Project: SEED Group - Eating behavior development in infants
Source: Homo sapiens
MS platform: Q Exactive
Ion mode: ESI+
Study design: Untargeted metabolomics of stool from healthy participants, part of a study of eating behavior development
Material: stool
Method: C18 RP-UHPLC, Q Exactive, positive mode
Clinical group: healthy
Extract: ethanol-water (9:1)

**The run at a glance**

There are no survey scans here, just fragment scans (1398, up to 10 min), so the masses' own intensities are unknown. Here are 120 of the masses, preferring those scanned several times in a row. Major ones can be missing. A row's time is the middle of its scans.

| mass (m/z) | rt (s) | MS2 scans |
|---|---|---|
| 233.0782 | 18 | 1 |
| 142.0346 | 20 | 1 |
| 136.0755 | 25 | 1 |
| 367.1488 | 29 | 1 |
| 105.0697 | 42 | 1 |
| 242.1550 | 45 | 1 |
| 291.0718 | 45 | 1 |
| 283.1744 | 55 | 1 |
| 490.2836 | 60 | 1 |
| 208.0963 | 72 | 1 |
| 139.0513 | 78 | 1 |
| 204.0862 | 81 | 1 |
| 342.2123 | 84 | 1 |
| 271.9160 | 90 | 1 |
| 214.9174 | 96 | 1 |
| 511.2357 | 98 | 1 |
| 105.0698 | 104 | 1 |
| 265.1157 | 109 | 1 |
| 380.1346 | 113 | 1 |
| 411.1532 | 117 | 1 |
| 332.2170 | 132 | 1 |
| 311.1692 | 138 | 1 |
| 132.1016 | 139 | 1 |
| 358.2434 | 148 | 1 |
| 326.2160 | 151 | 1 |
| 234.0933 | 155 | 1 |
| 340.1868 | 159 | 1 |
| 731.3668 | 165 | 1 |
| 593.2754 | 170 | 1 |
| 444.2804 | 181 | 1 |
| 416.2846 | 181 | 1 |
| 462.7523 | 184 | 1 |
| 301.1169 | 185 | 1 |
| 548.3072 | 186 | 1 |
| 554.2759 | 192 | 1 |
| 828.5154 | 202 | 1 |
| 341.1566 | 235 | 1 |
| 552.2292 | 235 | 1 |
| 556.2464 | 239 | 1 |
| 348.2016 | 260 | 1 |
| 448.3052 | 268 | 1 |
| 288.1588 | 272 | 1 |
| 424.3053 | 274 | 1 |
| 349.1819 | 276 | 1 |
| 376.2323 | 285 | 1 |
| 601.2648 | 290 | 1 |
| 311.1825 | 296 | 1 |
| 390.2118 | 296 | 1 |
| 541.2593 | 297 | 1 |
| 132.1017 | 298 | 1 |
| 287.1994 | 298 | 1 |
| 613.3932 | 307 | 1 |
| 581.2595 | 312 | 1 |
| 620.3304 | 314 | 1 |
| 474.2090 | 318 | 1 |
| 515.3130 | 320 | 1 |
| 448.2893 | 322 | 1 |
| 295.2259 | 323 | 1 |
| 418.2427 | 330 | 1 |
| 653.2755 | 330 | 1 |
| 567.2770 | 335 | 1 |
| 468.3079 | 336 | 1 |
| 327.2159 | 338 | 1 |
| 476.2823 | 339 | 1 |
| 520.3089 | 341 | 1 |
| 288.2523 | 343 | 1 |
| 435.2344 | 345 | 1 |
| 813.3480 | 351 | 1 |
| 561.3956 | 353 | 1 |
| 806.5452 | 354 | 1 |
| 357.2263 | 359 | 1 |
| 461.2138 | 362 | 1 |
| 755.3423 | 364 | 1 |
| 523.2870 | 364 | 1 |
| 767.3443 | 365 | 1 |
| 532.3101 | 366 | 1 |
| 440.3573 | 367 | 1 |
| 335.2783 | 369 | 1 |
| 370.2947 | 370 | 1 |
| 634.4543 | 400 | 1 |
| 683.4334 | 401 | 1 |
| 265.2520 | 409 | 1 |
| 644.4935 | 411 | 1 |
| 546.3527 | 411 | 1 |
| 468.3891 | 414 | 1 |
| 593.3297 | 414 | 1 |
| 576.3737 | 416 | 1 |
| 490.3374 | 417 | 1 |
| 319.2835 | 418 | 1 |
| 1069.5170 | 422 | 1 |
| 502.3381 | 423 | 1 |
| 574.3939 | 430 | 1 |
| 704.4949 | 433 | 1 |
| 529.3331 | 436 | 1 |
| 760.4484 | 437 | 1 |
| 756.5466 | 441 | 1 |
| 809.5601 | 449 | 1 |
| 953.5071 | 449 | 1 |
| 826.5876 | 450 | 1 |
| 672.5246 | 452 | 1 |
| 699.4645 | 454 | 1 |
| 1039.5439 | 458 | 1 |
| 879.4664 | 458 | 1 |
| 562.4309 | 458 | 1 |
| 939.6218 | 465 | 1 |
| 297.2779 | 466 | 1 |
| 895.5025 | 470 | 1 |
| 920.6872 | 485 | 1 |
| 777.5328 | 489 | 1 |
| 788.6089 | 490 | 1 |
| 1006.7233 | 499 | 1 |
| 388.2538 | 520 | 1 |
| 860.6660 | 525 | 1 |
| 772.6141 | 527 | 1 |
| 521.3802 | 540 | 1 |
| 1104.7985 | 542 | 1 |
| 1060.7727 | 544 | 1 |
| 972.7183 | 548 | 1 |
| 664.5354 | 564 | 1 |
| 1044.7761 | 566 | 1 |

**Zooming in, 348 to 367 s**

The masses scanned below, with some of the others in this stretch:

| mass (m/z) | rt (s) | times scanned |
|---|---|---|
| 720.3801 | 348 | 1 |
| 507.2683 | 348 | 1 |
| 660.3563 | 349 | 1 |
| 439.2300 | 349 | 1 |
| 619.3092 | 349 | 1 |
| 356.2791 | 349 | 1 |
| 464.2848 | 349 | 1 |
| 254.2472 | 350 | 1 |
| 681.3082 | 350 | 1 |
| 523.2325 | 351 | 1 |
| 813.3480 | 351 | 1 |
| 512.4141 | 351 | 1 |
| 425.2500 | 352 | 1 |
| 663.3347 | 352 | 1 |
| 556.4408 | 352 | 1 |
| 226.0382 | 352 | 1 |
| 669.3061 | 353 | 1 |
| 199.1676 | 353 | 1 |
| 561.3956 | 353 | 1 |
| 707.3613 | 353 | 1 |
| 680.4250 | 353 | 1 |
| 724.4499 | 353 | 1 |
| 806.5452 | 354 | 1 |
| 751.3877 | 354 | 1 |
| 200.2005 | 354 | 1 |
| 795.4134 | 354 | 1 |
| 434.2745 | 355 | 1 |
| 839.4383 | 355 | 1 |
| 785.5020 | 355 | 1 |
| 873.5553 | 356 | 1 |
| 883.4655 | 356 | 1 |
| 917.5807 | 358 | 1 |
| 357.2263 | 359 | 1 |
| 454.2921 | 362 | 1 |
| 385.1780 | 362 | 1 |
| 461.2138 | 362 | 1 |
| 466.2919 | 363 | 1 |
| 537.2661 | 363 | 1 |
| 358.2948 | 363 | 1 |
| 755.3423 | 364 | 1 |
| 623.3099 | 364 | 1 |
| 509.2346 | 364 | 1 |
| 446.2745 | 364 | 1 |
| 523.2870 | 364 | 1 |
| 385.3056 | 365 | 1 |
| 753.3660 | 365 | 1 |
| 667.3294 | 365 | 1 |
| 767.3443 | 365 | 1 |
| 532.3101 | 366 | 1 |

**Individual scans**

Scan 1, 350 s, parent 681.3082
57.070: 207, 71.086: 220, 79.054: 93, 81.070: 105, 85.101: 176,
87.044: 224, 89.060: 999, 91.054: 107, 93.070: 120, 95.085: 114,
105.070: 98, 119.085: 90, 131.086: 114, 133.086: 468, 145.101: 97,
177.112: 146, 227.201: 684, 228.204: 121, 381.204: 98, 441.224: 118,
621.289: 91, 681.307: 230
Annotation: Tentative formulas, best first: C32H50NaO14+ 0.28. By mass alone: 145.101 C11H13+, 131.086 C10H11+, 119.085 C9H11+, 105.070 C8H9+, 95.085 C7H11+, 93.070 C7H9+, 91.054 C7H7+, 89.060 C4H9O2+, 87.044 C4H7O2+, 85.101 C6H13+, 81.070 C6H9+, 79.054 C6H7+, 71.086 C5H11+, 57.070 C4H9+. Possible markers: 89.060 (polyethylene glycol unit).

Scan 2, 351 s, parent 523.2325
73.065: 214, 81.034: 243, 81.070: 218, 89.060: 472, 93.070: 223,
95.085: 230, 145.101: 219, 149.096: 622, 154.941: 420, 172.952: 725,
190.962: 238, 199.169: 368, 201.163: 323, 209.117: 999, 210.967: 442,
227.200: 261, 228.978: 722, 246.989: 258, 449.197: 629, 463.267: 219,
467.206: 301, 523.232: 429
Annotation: By mass alone: 149.096 C10H13O+, 145.101 C11H13+, 95.085 C7H11+, 93.070 C7H9+, 89.060 C4H9O2+, 81.070 C6H9+, 81.034 C5H5O+, 73.065 C4H9O+. Possible markers: 89.060 (polyethylene glycol unit).

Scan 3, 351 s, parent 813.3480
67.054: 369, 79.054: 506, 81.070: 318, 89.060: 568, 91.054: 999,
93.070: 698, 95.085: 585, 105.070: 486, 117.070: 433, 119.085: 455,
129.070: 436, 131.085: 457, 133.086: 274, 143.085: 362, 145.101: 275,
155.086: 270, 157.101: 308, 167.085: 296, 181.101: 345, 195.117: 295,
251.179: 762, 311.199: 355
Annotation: By mass alone: 157.101 C12H13+, 155.086 C12H11+, 145.101 C11H13+, 143.085 C11H11+, 131.085 C10H11+, 129.070 C10H9+, 119.085 C9H11+, 117.070 C9H9+, 105.070 C8H9+, 95.085 C7H11+, 93.070 C7H9+, 91.054 C7H7+, 89.060 C4H9O2+, 81.070 C6H9+, 79.054 C6H7+, 67.054 C5H7+. Possible markers: 91.054 (benzyl or tropylium), 89.060 (polyethylene glycol unit).

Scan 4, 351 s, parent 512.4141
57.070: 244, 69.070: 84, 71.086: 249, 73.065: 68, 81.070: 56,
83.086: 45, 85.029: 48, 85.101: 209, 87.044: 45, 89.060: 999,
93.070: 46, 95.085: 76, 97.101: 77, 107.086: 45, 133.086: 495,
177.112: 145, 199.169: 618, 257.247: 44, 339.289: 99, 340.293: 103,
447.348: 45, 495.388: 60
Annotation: [M+NH4]+ of C26H54O8; a weak lead is Dodecylheptaglycol, CCCCCCCCCCCCOCCOCCOCCOCCOCCOCCOCCO or something close to it. Confidence 0.50. Likely class: Organooxygen compounds.
Peaks:
- 495.388 = C26H55O8+ (NH3 lost)
- 257.247 = C16H33O2+
- 199.169 = C12H23O2+
- 177.112 = C8H17O4+
- 107.086 = C8H11+
- 97.101 = C7H13+
- 95.085 = C7H11+
- 93.070 = C7H9+
- 89.060 = C4H9O2+
- 87.044 = C4H7O2+
- 85.101 = C6H13+
- 85.029 = C4H5O2+
- 83.086 = C6H11+
- 81.070 = C6H9+
- 73.065 = C4H9O+
- 71.086 = C5H11+
- 69.070 = C5H9+
- 57.070 = C4H9+

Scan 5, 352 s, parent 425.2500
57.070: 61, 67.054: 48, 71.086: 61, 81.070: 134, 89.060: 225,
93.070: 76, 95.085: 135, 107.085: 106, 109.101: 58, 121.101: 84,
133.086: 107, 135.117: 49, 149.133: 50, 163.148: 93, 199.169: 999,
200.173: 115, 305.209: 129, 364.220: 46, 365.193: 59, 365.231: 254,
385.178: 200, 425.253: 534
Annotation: Tentative formulas, best first: C21H38NaO7+ 0.16. By mass alone: 163.148 C12H19+, 149.133 C11H17+, 121.101 C9H13+, 109.101 C8H13+, 107.085 C8H11+, 95.085 C7H11+, 93.070 C7H9+, 89.060 C4H9O2+, 81.070 C6H9+, 71.086 C5H11+, 57.070 C4H9+. Possible markers: 89.060 (polyethylene glycol unit).

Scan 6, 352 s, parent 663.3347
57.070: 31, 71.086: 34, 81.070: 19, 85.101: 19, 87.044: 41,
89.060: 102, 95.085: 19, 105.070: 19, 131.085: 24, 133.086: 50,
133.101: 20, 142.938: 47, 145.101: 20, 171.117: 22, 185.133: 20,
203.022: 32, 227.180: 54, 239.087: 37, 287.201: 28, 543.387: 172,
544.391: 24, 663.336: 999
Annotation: By mass alone: 171.117 C13H15+, 145.101 C11H13+, 131.085 C10H11+, 105.070 C8H9+, 95.085 C7H11+, 89.060 C4H9O2+, 87.044 C4H7O2+, 85.101 C6H13+, 81.070 C6H9+, 71.086 C5H11+, 57.070 C4H9+. Possible markers: 89.060 (polyethylene glycol unit).

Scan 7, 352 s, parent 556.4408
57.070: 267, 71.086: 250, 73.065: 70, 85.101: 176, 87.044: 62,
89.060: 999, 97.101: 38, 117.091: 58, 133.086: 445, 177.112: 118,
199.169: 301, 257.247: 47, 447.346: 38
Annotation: [M+NH4]+ of C28H58O9; probably Octaethylene glycol monododecyl ether, CCCCCCCCCCCCOCCOCCOCCOCCOCCOCCOCCOCCO or a near isomer. Confidence 0.73.
Peaks:
- 257.247 = C16H33O2+
- 199.169 = C12H23O2+
- 177.112 = C8H17O4+
- 117.091 = C6H13O2+
- 89.060 = C4H9O2+
- 87.044 = C4H7O2+
- 85.101 = C6H13+
- 73.065 = C4H9O+
- 71.086 = C5H11+
- 57.070 = C4H9+

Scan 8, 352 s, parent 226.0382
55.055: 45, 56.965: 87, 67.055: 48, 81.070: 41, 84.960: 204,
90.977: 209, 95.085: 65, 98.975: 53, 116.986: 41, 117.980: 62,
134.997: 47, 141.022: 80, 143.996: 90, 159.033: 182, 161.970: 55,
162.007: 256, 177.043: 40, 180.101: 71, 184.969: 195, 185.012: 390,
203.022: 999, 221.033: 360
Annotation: Likely metal adduct ion. Confidence 0.59.

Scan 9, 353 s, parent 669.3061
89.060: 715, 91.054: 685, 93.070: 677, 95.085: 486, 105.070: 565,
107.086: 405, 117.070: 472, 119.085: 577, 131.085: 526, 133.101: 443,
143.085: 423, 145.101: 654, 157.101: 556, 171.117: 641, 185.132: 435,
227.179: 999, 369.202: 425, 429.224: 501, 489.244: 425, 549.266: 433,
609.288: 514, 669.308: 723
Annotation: Tentative formulas, best first: C28H49N2O16+ 0.39. Losses from the precursor: C6H12O6 to 489.244. By mass alone: 171.117 C13H15+, 157.101 C12H13+, 145.101 C11H13+, 143.085 C11H11+, 131.085 C10H11+, 119.085 C9H11+, 117.070 C9H9+, 107.086 C8H11+, 105.070 C8H9+, 95.085 C7H11+, 93.070 C7H9+, 91.054 C7H7+, 89.060 C4H9O2+. Possible markers: 91.054 (benzyl or tropylium), 89.060 (polyethylene glycol unit).

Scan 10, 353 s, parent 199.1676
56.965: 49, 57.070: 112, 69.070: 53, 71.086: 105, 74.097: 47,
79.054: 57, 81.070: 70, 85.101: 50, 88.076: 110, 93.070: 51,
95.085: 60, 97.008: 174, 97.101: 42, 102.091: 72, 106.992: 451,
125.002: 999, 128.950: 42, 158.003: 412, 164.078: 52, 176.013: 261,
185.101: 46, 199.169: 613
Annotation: By mass alone: 95.085 C7H11+, 85.101 C6H13+, 81.070 C6H9+, 71.086 C5H11+, 69.070 C5H9+.

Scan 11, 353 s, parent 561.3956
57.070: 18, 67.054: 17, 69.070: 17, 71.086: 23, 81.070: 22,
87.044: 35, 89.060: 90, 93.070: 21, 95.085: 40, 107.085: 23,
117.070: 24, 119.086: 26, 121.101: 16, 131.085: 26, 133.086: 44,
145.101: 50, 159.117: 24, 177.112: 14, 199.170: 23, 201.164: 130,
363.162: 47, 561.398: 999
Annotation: Comes out with scan 7, and the two masses fit one molecule, C28H58O9, as [M+NH4]+ there and [M+Na]+ here. Without that clue: Tentative formulas, best first: C28H58NaO9+ 0.09. By mass alone: 159.117 C12H15+, 145.101 C11H13+, 131.085 C10H11+, 121.101 C9H13+, 119.086 C9H11+, 117.070 C9H9+, 107.085 C8H11+, 95.085 C7H11+, 93.070 C7H9+, 89.060 C4H9O2+, 87.044 C4H7O2+, 81.070 C6H9+, 71.086 C5H11+, 69.070 C5H9+, 67.054 C5H7+, 57.070 C4H9+. Possible markers: 89.060 (polyethylene glycol unit).

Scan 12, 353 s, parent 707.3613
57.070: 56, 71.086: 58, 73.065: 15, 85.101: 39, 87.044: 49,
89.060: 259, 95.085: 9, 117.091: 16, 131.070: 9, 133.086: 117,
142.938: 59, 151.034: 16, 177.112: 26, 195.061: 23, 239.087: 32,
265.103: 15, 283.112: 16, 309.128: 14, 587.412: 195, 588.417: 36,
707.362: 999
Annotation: By mass alone: 117.091 C6H13O2+, 89.060 C4H9O2+, 87.044 C4H7O2+, 85.101 C6H13+, 73.065 C4H9O+, 71.086 C5H11+, 57.070 C4H9+. Possible markers: 89.060 (polyethylene glycol unit).

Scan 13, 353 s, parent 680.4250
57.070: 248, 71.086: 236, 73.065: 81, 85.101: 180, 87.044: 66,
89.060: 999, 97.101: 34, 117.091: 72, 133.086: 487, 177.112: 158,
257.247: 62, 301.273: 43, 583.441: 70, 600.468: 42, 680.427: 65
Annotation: [M+NH4]+ of C30H62O13S; a weak lead is CCCCCCCCCCCCOCCOCCOCCOCCOCCOCCOCCOCCOCCOS(=O)(=O)O or something close to it. Confidence 0.56.
Peaks:
- 680.427 = C30H66NO13S+ (precursor)
- 583.441 = C30H63O10+ (H3NO3S lost)
- 301.273 = C18H37O3+
- 257.247 = C16H33O2+
- 177.112 = C8H17O4+
- 117.091 = C6H13O2+
- 89.060 = C4H9O2+
- 87.044 = C4H7O2+
- 85.101 = C6H13+
- 73.065 = C4H9O+
- 71.086 = C5H11+
- 57.070 = C4H9+

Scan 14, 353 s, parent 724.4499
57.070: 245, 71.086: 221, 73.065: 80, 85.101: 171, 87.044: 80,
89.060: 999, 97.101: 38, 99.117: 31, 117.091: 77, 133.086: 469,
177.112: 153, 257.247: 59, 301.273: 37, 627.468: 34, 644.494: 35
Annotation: [M+NH4]+ of C32H66O14S; a weak lead is CCCCCCCCCCCCOCCOCCOCCOCCOCCOCCOCCOCCOCCOCCOS(=O)(=O)O or something close to it. Confidence 0.62.
Peaks:
- 257.247 = C16H33O2+
- 177.112 = C8H17O4+
- 117.091 = C6H13O2+
- 89.060 = C4H9O2+
- 87.044 = C4H7O2+
- 85.101 = C6H13+
- 73.065 = C4H9O+
- 71.086 = C5H11+
- 57.070 = C4H9+

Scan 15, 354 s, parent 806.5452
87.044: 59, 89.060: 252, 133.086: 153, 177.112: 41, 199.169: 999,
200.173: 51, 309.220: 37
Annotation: Likely CCCCCCCCCC(=O)OCCOCCOCCOCCOCCOCCOCCOCCOCCOCCOCCOCCOCCOCCO (C38H76O16, [M+NH4]+). Confidence 0.72. Likely class: Fatty Acyls.
Peaks:
- 199.169 = C12H23O2+
- 177.112 = C8H17O4+
- 89.060 = C4H9O2+
- 87.044 = C4H7O2+
Possible structures for C38H76O16 [M+NH4]+ (probability):
- 72% CCCCCCCCCC(=O)OCCOCCOCCOCCOCCOCCOCCOCCOCCOCCOCCOCCOCCOCCO
- 28% not listed

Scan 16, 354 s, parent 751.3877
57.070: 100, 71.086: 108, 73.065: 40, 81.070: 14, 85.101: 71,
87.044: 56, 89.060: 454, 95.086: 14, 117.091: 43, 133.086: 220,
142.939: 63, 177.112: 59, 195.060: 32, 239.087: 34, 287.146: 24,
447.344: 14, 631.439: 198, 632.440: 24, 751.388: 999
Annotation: Comes out with scan 14, and the two masses fit one molecule, C32H66O14S, as [M+NH4]+ there and [M+2Na-H]+ here. Without that clue: By mass alone: 117.091 C6H13O2+, 89.060 C4H9O2+, 87.044 C4H7O2+, 85.101 C6H13+, 73.065 C4H9O+, 71.086 C5H11+, 57.070 C4H9+. Possible markers: 89.060 (polyethylene glycol unit).

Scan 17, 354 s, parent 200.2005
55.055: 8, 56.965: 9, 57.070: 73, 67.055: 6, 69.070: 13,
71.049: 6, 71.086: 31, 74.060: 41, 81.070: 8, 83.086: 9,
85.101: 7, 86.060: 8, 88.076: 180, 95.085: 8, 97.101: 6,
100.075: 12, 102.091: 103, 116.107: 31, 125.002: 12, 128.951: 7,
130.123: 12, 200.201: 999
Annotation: [M+H]+ of C12H25NO; probably Dodecanamide, CCCCCCCCCCCC(N)=O or a near isomer. Confidence 0.76. Likely class: Fatty Acyls.
Peaks:
- 200.201 = C12H26NO+ (precursor)
- 130.123 = C7H16NO+ (C5H10 lost)
- 116.107 = C6H14NO+ (C6H12 lost)
- 102.091 = C5H12NO+ (C7H14 lost)
- 100.075 = C5H10NO+ (C7H16 lost)
- 95.085 = C7H11+
- 88.076 = C4H10NO+ (C8H16 lost)
- 86.060 = C4H8NO+ (C8H18 lost)
- 83.086 = C6H11+ (C6H15NO lost)
- 81.070 = C6H9+
- 74.060 = C3H8NO+ (C9H18 lost)
- 71.086 = C5H11+ (C7H15NO lost)
- 69.070 = C5H9+ (C7H17NO lost)
- 57.070 = C4H9+ (C8H17NO lost)
- 55.055 = C4H7+ (C8H19NO lost)

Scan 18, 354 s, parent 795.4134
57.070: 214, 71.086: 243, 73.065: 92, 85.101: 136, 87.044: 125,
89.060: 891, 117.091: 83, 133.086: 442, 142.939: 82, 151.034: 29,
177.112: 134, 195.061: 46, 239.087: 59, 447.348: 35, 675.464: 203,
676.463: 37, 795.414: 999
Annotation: By mass alone: 117.091 C6H13O2+, 89.060 C4H9O2+, 87.044 C4H7O2+, 85.101 C6H13+, 73.065 C4H9O+, 71.086 C5H11+, 57.070 C4H9+. Possible markers: 89.060 (polyethylene glycol unit).

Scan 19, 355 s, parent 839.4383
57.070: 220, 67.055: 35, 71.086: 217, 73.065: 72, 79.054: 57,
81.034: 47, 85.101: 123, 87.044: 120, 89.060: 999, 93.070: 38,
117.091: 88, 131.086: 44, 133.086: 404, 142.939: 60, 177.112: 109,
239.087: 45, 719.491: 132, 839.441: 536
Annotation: By mass alone: 117.091 C6H13O2+, 89.060 C4H9O2+, 87.044 C4H7O2+, 85.101 C6H13+, 79.054 C6H7+, 73.065 C4H9O+, 71.086 C5H11+, 57.070 C4H9+. Possible markers: 89.060 (polyethylene glycol unit).

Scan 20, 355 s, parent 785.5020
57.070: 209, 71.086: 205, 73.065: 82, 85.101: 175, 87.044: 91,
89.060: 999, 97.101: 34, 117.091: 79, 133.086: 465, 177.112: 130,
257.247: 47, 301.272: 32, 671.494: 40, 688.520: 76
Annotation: By mass alone: 117.091 C6H13O2+, 89.060 C4H9O2+, 87.044 C4H7O2+, 85.101 C6H13+, 73.065 C4H9O+, 71.086 C5H11+, 57.070 C4H9+. Possible markers: 89.060 (polyethylene glycol unit).

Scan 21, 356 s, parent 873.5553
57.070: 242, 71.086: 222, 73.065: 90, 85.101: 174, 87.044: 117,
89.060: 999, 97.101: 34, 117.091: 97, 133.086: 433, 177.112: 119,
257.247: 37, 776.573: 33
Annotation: By mass alone: 117.091 C6H13O2+, 89.060 C4H9O2+, 87.044 C4H7O2+, 85.101 C6H13+, 73.065 C4H9O+, 71.086 C5H11+, 57.070 C4H9+. Possible markers: 89.060 (polyethylene glycol unit).

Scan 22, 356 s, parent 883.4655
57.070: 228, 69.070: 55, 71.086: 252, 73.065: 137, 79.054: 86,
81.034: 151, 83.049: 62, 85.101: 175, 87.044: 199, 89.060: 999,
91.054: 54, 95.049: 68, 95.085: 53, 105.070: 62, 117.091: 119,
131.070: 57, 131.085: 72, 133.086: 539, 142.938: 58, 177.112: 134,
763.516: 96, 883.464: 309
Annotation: By mass alone: 131.085 C10H11+, 131.070 C6H11O3+, 117.091 C6H13O2+, 105.070 C8H9+, 95.085 C7H11+, 95.049 C6H7O+, 91.054 C7H7+, 89.060 C4H9O2+, 87.044 C4H7O2+, 85.101 C6H13+, 83.049 C5H7O+, 81.034 C5H5O+, 79.054 C6H7+, 73.065 C4H9O+, 71.086 C5H11+, 69.070 C5H9+, 57.070 C4H9+. Possible markers: 89.060 (polyethylene glycol unit).

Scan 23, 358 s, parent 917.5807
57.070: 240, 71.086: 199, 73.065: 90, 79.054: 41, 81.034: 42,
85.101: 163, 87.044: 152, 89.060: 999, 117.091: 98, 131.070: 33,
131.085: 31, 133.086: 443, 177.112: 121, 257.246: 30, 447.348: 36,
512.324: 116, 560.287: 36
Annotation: By mass alone: 117.091 C6H13O2+, 89.060 C4H9O2+, 87.044 C4H7O2+, 85.101 C6H13+, 73.065 C4H9O+, 71.086 C5H11+, 57.070 C4H9+. Possible markers: 89.060 (polyethylene glycol unit).

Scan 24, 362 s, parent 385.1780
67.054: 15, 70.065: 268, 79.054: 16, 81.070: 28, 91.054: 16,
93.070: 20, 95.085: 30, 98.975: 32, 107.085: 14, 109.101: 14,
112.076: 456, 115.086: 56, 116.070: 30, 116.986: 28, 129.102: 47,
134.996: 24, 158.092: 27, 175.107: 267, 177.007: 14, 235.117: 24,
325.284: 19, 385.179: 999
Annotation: By mass alone: 158.092 C6H12N3O2+, 129.102 C6H13N2O+, 116.070 C5H10NO2+, 115.086 C5H11N2O+, 112.076 C6H10NO+, 95.085 C7H11+, 81.070 C6H9+, 70.065 C4H8N+. Possible markers: 70.065 (proline immonium).

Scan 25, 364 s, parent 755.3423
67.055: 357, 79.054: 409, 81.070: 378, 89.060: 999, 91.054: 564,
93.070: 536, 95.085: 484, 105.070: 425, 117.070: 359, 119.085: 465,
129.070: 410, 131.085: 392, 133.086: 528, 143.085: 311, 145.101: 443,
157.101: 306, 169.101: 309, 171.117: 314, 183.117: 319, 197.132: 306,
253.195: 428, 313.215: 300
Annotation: Tentative formulas, best first: C44H51O11+ 0.51. The first would be C44H50O11 as [M+H]+. Assuming C44H51O11+: peaks explained: 313.215 C21H29O2+, 253.195 C19H25+, 197.132 C15H17+, 183.117 C14H15+, 171.117 C13H15+, 169.101 C13H13+, 157.101 C12H13+, 145.101 C11H13+, 143.085 C11H11+, 131.085 C10H11+, 129.070 C10H9+, 119.085 C9H11+, 117.070 C9H9+, 105.070 C8H9+, 95.085 C7H11+, 93.070 C7H9+, 91.054 C7H7+, 81.070 C6H9+, 79.054 C6H7+, 67.055 C5H7+.

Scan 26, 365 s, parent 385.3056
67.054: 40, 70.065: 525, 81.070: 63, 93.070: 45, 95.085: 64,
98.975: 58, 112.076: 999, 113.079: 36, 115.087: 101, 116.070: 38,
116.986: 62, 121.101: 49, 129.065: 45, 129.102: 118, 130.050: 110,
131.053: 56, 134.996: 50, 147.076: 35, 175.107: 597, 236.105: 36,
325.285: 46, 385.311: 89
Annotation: Likely formula C21H40N2O4 ([M+H]+, ion C21H41N2O4+). Confidence 0.93.
Peaks:
- 325.285 = C19H37N2O2+ (C2H4O2 lost)
- 175.107 = C7H15N2O3+
- 130.050 = C5H8NO3+
- 129.102 = C6H13N2O+
- 129.065 = C5H9N2O2+
- 121.101 = C9H13+
- 115.087 = C5H11N2O+
- 112.076 = C6H10NO+
- 95.085 = C7H11+
- 93.070 = C7H9+
- 81.070 = C6H9+
- 70.065 = C4H8N+
- 67.054 = C5H7+
Possible structures for C21H40N2O4 [M+H]+ (probability):
- 5% CCCCCCCCCCCCCC(=O)NCCCC(NC(C)=O)C(=O)O (in silico)
- 5% CCCCCCCCCCCCCC(=O)NC(CCCNC(C)=O)C(=O)O (in silico)
- 90% not listed

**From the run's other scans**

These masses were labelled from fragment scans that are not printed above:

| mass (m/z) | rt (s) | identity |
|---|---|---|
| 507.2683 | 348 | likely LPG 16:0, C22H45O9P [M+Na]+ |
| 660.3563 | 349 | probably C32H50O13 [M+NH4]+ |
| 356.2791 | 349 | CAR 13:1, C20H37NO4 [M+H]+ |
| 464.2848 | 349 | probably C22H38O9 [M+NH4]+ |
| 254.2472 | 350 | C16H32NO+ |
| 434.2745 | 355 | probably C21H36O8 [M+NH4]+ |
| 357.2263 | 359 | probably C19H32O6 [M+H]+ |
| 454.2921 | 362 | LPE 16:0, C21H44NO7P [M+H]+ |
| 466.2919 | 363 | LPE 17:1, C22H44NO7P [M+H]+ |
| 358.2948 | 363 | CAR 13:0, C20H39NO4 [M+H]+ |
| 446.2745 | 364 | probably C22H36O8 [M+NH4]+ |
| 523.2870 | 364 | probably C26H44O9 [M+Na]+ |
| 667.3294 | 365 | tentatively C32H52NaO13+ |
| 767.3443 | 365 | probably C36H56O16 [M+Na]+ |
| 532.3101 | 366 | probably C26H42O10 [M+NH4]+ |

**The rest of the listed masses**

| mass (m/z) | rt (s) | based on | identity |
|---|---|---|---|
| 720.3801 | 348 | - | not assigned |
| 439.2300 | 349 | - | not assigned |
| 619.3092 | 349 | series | probably a PEG-type polymer or detergent, in a series 44.026 Da apart in neutral mass |
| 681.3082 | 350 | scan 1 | not assigned |
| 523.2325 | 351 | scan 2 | not assigned |
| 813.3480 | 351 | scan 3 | not assigned |
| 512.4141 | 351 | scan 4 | tentatively Dodecylheptaglycol or an isomer, C26H54O8 [M+NH4]+, usually a lab contaminant |
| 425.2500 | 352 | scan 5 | not assigned |
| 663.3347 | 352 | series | probably a PEG-type polymer or detergent, in a series 44.026 Da apart in neutral mass |
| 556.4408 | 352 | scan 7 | likely Octaethylene glycol monododecyl ether or an isomer, C28H58O9 [M+NH4]+, usually a lab contaminant |
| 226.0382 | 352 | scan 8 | probably a metal adduct ion |
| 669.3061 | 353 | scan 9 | not assigned |
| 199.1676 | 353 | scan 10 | not assigned |
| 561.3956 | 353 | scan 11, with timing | probably [M+Na]+ of the molecule that gives 556.4408 (likely Octaethylene glycol monododecyl ether or an isomer), usually a lab contaminant |
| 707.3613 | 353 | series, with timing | probably [M+2Na-H]+ of the molecule that gives 680.4250 (C30H62O13S), usually a lab contaminant |
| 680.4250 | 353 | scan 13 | tentatively CCCCCCCCCCCCOCCOCCOCCOCCOCCOCCOCCOCCOCCOS(=O)(=O)O or an isomer, C30H62O13S [M+NH4]+, usually a lab contaminant |
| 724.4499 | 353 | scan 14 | tentatively CCCCCCCCCCCCOCCOCCOCCOCCOCCOCCOCCOCCOCCOCCOS(=O)(=O)O or an isomer, C32H66O14S [M+NH4]+, usually a lab contaminant |
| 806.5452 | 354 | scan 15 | likely CCCCCCCCCC(=O)OCCOCCOCCOCCOCCOCCOCCOCCOCCOCCOCCOCCOCCOCCO, C38H76O16 [M+NH4]+, usually a lab contaminant |
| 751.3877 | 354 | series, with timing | probably [M+2Na-H]+ of the molecule that gives 724.4499 (C32H66O14S), usually a lab contaminant |
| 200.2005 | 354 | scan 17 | likely Dodecanamide or an isomer, C12H25NO [M+H]+, usually a lab contaminant |
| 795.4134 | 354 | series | probably a PEG-type polymer or detergent, in a series 44.026 Da apart in neutral mass |
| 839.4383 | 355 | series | probably a PEG-type polymer or detergent, in a series 44.026 Da apart in neutral mass |
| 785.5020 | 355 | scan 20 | not assigned |
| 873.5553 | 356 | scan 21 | not assigned |
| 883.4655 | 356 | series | probably a PEG-type polymer or detergent, in a series 44.026 Da apart in neutral mass |
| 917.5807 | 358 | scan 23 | not assigned |
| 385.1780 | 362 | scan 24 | not assigned |
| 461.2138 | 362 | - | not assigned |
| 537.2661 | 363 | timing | probably [M+Na]+ of the molecule that gives 532.3101 (C26H42O10) |
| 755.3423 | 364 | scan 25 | not assigned |
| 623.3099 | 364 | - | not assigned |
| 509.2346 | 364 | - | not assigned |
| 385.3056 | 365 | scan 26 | probably C21H40N2O4 [M+H]+ |
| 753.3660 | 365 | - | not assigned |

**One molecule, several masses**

- At 352 s, 2 masses probably come from one molecule, likely Octaethylene glycol monododecyl ether or an isomer (C28H58O9), usually a lab contaminant: 556.4408 [M+NH4]+ and 561.3956 [M+Na]+.
- At 353 s, 2 masses probably come from one molecule, tentatively CCCCCCCCCCCCOCCOCCOCCOCCOCCOCCOCCOCCOCCOS(=O)(=O)O or an isomer (C30H62O13S), usually a lab contaminant: 680.4250 [M+NH4]+ and 707.3613 [M+2Na-H]+.
- At 353 s, 2 masses probably come from one molecule, tentatively CCCCCCCCCCCCOCCOCCOCCOCCOCCOCCOCCOCCOCCOCCOS(=O)(=O)O or an isomer (C32H66O14S), usually a lab contaminant: 724.4499 [M+NH4]+ and 751.3877 [M+2Na-H]+.
- At 366 s, 2 masses probably come from one molecule, C26H42O10: 532.3101 [M+NH4]+ and 537.2661 [M+Na]+.